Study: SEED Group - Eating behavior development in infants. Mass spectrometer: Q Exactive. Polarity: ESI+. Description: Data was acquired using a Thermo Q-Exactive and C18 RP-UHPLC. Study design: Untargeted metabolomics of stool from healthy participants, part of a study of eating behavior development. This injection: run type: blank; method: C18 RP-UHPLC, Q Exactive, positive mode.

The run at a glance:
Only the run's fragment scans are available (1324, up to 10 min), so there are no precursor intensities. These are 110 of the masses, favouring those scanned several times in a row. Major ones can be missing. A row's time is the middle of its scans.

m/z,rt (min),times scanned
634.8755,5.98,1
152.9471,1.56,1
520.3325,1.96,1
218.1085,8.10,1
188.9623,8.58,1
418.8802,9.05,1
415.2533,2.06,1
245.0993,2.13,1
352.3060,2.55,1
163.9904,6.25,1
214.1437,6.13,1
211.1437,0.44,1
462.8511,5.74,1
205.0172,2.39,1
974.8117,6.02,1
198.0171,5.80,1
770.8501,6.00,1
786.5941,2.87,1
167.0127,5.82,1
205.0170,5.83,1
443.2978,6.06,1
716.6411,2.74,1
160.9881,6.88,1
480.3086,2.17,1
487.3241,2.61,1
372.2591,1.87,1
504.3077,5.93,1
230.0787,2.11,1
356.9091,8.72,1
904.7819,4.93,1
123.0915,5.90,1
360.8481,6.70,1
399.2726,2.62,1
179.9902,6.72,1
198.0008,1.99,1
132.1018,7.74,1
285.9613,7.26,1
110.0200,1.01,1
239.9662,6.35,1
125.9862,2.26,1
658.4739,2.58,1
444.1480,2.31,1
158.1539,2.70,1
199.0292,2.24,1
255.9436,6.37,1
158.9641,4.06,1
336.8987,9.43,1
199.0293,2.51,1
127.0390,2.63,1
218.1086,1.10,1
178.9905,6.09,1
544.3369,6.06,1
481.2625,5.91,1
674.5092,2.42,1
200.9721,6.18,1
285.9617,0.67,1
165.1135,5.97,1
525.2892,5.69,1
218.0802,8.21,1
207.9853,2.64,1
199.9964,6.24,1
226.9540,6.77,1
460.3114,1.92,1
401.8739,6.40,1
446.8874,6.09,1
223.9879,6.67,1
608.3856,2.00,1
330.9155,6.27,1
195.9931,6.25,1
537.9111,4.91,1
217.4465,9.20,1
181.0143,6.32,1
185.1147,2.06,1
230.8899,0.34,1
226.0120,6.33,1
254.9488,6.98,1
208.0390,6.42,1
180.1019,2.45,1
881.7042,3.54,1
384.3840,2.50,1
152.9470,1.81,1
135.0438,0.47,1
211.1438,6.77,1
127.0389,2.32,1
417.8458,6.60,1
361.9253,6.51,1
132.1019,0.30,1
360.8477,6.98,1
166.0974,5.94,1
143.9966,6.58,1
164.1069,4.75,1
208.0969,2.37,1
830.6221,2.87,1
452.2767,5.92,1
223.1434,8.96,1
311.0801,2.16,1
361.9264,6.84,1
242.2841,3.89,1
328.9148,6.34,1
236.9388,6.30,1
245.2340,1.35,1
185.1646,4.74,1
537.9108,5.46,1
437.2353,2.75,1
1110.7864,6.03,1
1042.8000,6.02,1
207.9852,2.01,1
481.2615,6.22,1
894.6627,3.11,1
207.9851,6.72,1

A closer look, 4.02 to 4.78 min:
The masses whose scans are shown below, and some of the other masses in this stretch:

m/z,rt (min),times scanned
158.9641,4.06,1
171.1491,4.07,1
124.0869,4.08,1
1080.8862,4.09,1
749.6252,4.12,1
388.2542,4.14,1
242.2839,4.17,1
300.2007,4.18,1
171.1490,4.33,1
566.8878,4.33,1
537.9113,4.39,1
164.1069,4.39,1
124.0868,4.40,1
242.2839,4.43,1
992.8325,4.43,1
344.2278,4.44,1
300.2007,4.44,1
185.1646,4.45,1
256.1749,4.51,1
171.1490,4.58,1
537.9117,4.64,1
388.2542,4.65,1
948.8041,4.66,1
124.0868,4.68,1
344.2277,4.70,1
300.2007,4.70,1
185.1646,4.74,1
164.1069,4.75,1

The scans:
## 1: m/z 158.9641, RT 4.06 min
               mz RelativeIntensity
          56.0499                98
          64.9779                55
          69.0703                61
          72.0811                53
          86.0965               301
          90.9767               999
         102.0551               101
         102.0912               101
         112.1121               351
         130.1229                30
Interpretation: No formula scored well. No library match.

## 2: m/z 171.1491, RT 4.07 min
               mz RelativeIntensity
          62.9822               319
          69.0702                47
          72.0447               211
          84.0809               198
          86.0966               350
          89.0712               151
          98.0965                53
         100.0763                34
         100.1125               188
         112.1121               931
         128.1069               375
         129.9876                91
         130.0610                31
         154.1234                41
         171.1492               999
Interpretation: Ion C9H19N2O+, likely [M+H]+ of C9H18N2O; structure open.
Peaks: 171.1492 C9H19N2O+ precursor; 154.1234 C9H16NO+; 128.1069 C7H14NO+; 112.1121 C7H14N+; 100.1125 C6H14N+; 98.0965 C6H12N+; 89.0712 C3H9N2O+; 86.0966 C5H12N+; 84.0809 C5H10N+; 72.0447 C3H6NO+; 69.0702 C5H9+

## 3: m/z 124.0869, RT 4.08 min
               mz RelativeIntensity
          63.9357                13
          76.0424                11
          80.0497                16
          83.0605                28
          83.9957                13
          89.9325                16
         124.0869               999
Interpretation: Ion formula C6H10N3+; adduct and structure open.

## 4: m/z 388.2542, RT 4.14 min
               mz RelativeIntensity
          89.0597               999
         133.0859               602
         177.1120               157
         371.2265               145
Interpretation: Likely Octaethylene glycol, OCCOCCOCCOCCOCCOCCOCCOCCO (C16H34O9, [M+NH4]+). Likely class: Organooxygen compounds.
Ranked candidates for C16H34O9 [M+NH4]+: 90% Octaethylene glycol, OCCOCCOCCOCCOCCOCCOCCOCCO; 10% not listed
Peaks: 371.2265 C16H35O9+; 177.1120 C8H17O4+; 133.0859 C6H13O3+; 89.0597 C4H9O2+

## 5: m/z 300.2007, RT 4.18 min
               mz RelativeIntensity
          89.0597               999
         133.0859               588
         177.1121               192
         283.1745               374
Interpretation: [M+NH4]+ of C12H26O7: Hexaethylene glycol, OCCOCCOCCOCCOCCOCCO. Likely class: Organooxygen compounds.
Ranked candidates for C12H26O7 [M+NH4]+: 94% Hexaethylene glycol, OCCOCCOCCOCCOCCOCCO; 6% not listed
Peaks: 283.1745 C12H27O7+; 133.0859 C6H13O3+; 89.0597 C4H9O2+

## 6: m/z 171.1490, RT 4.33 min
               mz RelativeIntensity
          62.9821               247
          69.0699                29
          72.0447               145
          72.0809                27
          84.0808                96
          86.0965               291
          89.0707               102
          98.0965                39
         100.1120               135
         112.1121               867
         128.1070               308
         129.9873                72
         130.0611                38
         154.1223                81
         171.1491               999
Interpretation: Ion formula C9H19N2O+; adduct and structure open.
Peaks: 171.1491 C9H19N2O+ precursor; 154.1223 C9H16NO+; 128.1070 C7H14NO+; 112.1121 C7H14N+; 100.1120 C6H14N+; 98.0965 C6H12N+; 89.0707 C3H9N2O+; 86.0965 C5H12N+; 84.0808 C5H10N+; 72.0447 C3H6NO+

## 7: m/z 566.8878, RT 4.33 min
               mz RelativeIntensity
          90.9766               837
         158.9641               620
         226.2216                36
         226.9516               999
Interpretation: Reads as salt cluster ion.

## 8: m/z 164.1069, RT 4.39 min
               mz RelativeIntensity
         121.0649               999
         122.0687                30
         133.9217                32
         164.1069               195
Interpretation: Ion formula C10H14NO+; adduct and structure open.
Peaks: 164.1069 C10H14NO+ precursor; 121.0649 C8H9O+

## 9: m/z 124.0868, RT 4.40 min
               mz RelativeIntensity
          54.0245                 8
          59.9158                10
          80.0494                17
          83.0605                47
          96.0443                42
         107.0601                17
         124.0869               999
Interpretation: Ion formula C6H10N3+; adduct and structure open.
Peaks: 124.0869 C6H10N3+ precursor; 107.0601 C6H7N2+; 83.0605 C4H7N2+; 80.0494 C5H6N+

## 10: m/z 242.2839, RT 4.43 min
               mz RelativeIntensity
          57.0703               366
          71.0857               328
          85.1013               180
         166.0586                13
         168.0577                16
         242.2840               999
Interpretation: Ion formula C16H36N+; adduct and structure open. Likely class: Organonitrogen compounds.
Peaks: 242.2840 C16H36N+ precursor; 85.1013 C6H13+; 71.0857 C5H11+; 57.0703 C4H9+

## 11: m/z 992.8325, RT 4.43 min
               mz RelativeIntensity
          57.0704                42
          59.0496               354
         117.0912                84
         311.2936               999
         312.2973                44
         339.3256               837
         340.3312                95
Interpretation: Small ions: 117.0912 C6H13O2+, 59.0496 C3H7O+. No formula scored well. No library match.

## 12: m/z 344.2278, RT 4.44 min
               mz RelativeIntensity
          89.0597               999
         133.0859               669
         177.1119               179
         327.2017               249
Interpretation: [M+NH4]+ of C14H30O8: heptaethylene glycol, OCCOCCOCCOCCOCCOCCOCCO. Likely class: Organooxygen compounds.
Ranked candidates for C14H30O8 [M+NH4]+: 96% heptaethylene glycol, OCCOCCOCCOCCOCCOCCOCCO; 4% not listed
Peaks: 327.2017 C14H31O8+; 177.1119 C8H17O4+; 133.0859 C6H13O3+; 89.0597 C4H9O2+

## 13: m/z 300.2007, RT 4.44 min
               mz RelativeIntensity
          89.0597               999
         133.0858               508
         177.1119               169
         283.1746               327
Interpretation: [M+NH4]+ of C12H26O7: Hexaethylene glycol, OCCOCCOCCOCCOCCOCCO. Likely class: Organooxygen compounds.
Ranked candidates for C12H26O7 [M+NH4]+: 94% Hexaethylene glycol, OCCOCCOCCOCCOCCOCCO; 6% not listed
Peaks: 283.1746 C12H27O7+; 133.0858 C6H13O3+; 89.0597 C4H9O2+

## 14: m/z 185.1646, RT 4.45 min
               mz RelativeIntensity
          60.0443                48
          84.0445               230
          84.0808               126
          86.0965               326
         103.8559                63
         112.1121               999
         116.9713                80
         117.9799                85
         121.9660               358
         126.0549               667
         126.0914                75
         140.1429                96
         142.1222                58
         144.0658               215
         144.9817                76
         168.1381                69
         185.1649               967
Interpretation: Ion formula C10H21N2O+; adduct and structure open.
Peaks: 185.1649 C10H21N2O+ precursor; 168.1381 C10H18NO+; 142.1222 C8H16NO+; 140.1429 C9H18N+; 126.0914 C7H12NO+; 112.1121 C7H14N+; 86.0965 C5H12N+; 84.0808 C5H10N+; 84.0445 C4H6NO+; 60.0443 C2H6NO+

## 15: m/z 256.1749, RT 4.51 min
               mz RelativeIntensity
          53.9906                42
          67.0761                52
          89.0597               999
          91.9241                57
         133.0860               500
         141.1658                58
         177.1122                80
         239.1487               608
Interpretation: [M+NH4]+ of C10H22O6; probably pentaethylene glycol, OCCOCCOCCOCCOCCO or a near isomer. Likely class: Organooxygen compounds.
Ranked candidates for C10H22O6 [M+NH4]+: 45% pentaethylene glycol, OCCOCCOCCOCCOCCO; 55% not listed
Peaks: 239.1487 C10H23O6+; 177.1122 C8H17O4+; 133.0860 C6H13O3+; 89.0597 C4H9O2+

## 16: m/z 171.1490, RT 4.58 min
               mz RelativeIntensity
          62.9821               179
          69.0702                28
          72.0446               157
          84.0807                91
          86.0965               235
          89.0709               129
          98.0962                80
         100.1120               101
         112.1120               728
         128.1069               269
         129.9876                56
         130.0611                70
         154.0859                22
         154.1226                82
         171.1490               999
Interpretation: Ion formula C9H19N2O+; adduct and structure open.
Peaks: 171.1490 C9H19N2O+ precursor; 154.1226 C9H16NO+; 128.1069 C7H14NO+; 112.1120 C7H14N+; 100.1120 C6H14N+; 98.0962 C6H12N+; 89.0709 C3H9N2O+; 86.0965 C5H12N+; 84.0807 C5H10N+; 72.0446 C3H6NO+

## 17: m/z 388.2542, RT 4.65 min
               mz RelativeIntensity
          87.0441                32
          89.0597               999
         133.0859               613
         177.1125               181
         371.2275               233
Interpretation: [M+NH4]+ of C16H34O9: Octaethylene glycol, OCCOCCOCCOCCOCCOCCOCCOCCO. Likely class: Organooxygen compounds.
Ranked candidates for C16H34O9 [M+NH4]+: 91% Octaethylene glycol, OCCOCCOCCOCCOCCOCCOCCOCCO; 9% not listed
Peaks: 371.2275 C16H35O9+; 177.1125 C8H17O4+; 133.0859 C6H13O3+; 89.0597 C4H9O2+

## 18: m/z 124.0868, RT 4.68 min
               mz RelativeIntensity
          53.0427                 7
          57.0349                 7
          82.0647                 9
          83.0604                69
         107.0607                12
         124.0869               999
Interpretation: Ion formula C6H10N3+; adduct and structure open.
Peaks: 124.0869 C6H10N3+ precursor; 107.0607 C6H7N2+; 83.0604 C4H7N2+; 82.0647 C5H8N+

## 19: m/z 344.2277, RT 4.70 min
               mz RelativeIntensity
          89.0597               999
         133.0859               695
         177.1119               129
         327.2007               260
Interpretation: [M+NH4]+ of C14H30O8: heptaethylene glycol, OCCOCCOCCOCCOCCOCCOCCO. Likely class: Organooxygen compounds.
Ranked candidates for C14H30O8 [M+NH4]+: 96% heptaethylene glycol, OCCOCCOCCOCCOCCOCCOCCO; 4% not listed
Peaks: 327.2007 C14H31O8+; 177.1119 C8H17O4+; 133.0859 C6H13O3+; 89.0597 C4H9O2+

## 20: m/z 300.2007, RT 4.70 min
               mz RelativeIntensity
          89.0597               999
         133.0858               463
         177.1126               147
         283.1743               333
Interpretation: [M+NH4]+ of C12H26O7: Hexaethylene glycol, OCCOCCOCCOCCOCCOCCO. Likely class: Organooxygen compounds.
Ranked candidates for C12H26O7 [M+NH4]+: 94% Hexaethylene glycol, OCCOCCOCCOCCOCCOCCO; 6% not listed
Peaks: 283.1743 C12H27O7+; 133.0858 C6H13O3+; 89.0597 C4H9O2+

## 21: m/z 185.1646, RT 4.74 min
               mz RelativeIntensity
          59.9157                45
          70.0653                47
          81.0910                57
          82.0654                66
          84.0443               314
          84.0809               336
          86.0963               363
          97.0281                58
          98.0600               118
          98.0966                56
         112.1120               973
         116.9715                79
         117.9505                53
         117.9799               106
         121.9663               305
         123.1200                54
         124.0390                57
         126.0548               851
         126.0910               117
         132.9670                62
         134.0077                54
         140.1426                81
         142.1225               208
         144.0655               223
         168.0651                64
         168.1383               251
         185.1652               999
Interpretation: Ion formula C10H21N2O+; adduct and structure open.
Peaks: 185.1652 C10H21N2O+ precursor; 168.1383 C10H18NO+; 142.1225 C8H16NO+; 140.1426 C9H18N+; 126.0910 C7H12NO+; 112.1120 C7H14N+; 98.0966 C6H12N+; 98.0600 C5H8NO+; 86.0963 C5H12N+; 84.0809 C5H10N+; 84.0443 C4H6NO+; 82.0654 C5H8N+; 70.0653 C4H8N+

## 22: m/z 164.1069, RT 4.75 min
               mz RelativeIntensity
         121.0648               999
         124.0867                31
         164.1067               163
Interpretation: Ion formula C10H14NO+; adduct and structure open.
Peaks: 164.1067 C10H14NO+ precursor; 121.0648 C8H9O+

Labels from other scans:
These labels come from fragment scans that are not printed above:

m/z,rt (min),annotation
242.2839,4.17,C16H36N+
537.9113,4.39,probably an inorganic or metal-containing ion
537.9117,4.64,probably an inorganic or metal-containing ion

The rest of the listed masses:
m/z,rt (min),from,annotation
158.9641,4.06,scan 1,unlabelled
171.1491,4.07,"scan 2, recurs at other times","probably C9H18N2O [M+H]+ (perhaps background, or a peak's tail)"
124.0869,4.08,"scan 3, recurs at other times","probably C6H10N3+ (perhaps background, or a peak's tail)"
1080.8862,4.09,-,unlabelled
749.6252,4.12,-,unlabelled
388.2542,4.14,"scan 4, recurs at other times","likely Octaethylene glycol, C16H34O9 [M+NH4]+, usually a lab contaminant (perhaps background, or a peak's tail)"
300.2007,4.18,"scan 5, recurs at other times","Hexaethylene glycol, C12H26O7 [M+NH4]+, usually a lab contaminant (perhaps background, or a peak's tail)"
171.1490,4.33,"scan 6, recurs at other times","C9H19N2O+ (perhaps background, or a peak's tail)"
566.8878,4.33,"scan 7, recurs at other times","probably a salt cluster ion (perhaps background, or a peak's tail)"
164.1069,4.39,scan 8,C10H14NO+
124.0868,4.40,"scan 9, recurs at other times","C6H10N3+ (perhaps background, or a peak's tail)"
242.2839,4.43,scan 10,C16H36N+
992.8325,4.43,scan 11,unlabelled
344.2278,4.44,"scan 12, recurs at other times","heptaethylene glycol, C14H30O8 [M+NH4]+, usually a lab contaminant (perhaps background, or a peak's tail)"
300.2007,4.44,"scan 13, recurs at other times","Hexaethylene glycol, C12H26O7 [M+NH4]+, usually a lab contaminant (perhaps background, or a peak's tail)"
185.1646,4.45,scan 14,C10H21N2O+
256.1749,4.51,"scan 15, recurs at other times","likely pentaethylene glycol or an isomer, C10H22O6 [M+NH4]+, usually a lab contaminant (perhaps background, or a peak's tail)"
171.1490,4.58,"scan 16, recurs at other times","C9H19N2O+ (perhaps background, or a peak's tail)"
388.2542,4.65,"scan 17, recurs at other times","Octaethylene glycol, C16H34O9 [M+NH4]+, usually a lab contaminant (perhaps background, or a peak's tail)"
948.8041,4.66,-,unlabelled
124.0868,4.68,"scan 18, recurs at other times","C6H10N3+ (perhaps background, or a peak's tail)"
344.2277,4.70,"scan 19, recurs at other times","heptaethylene glycol, C14H30O8 [M+NH4]+, usually a lab contaminant (perhaps background, or a peak's tail)"
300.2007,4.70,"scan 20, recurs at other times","Hexaethylene glycol, C12H26O7 [M+NH4]+, usually a lab contaminant (perhaps background, or a peak's tail)"
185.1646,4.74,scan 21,C10H21N2O+
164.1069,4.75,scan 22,C10H14NO+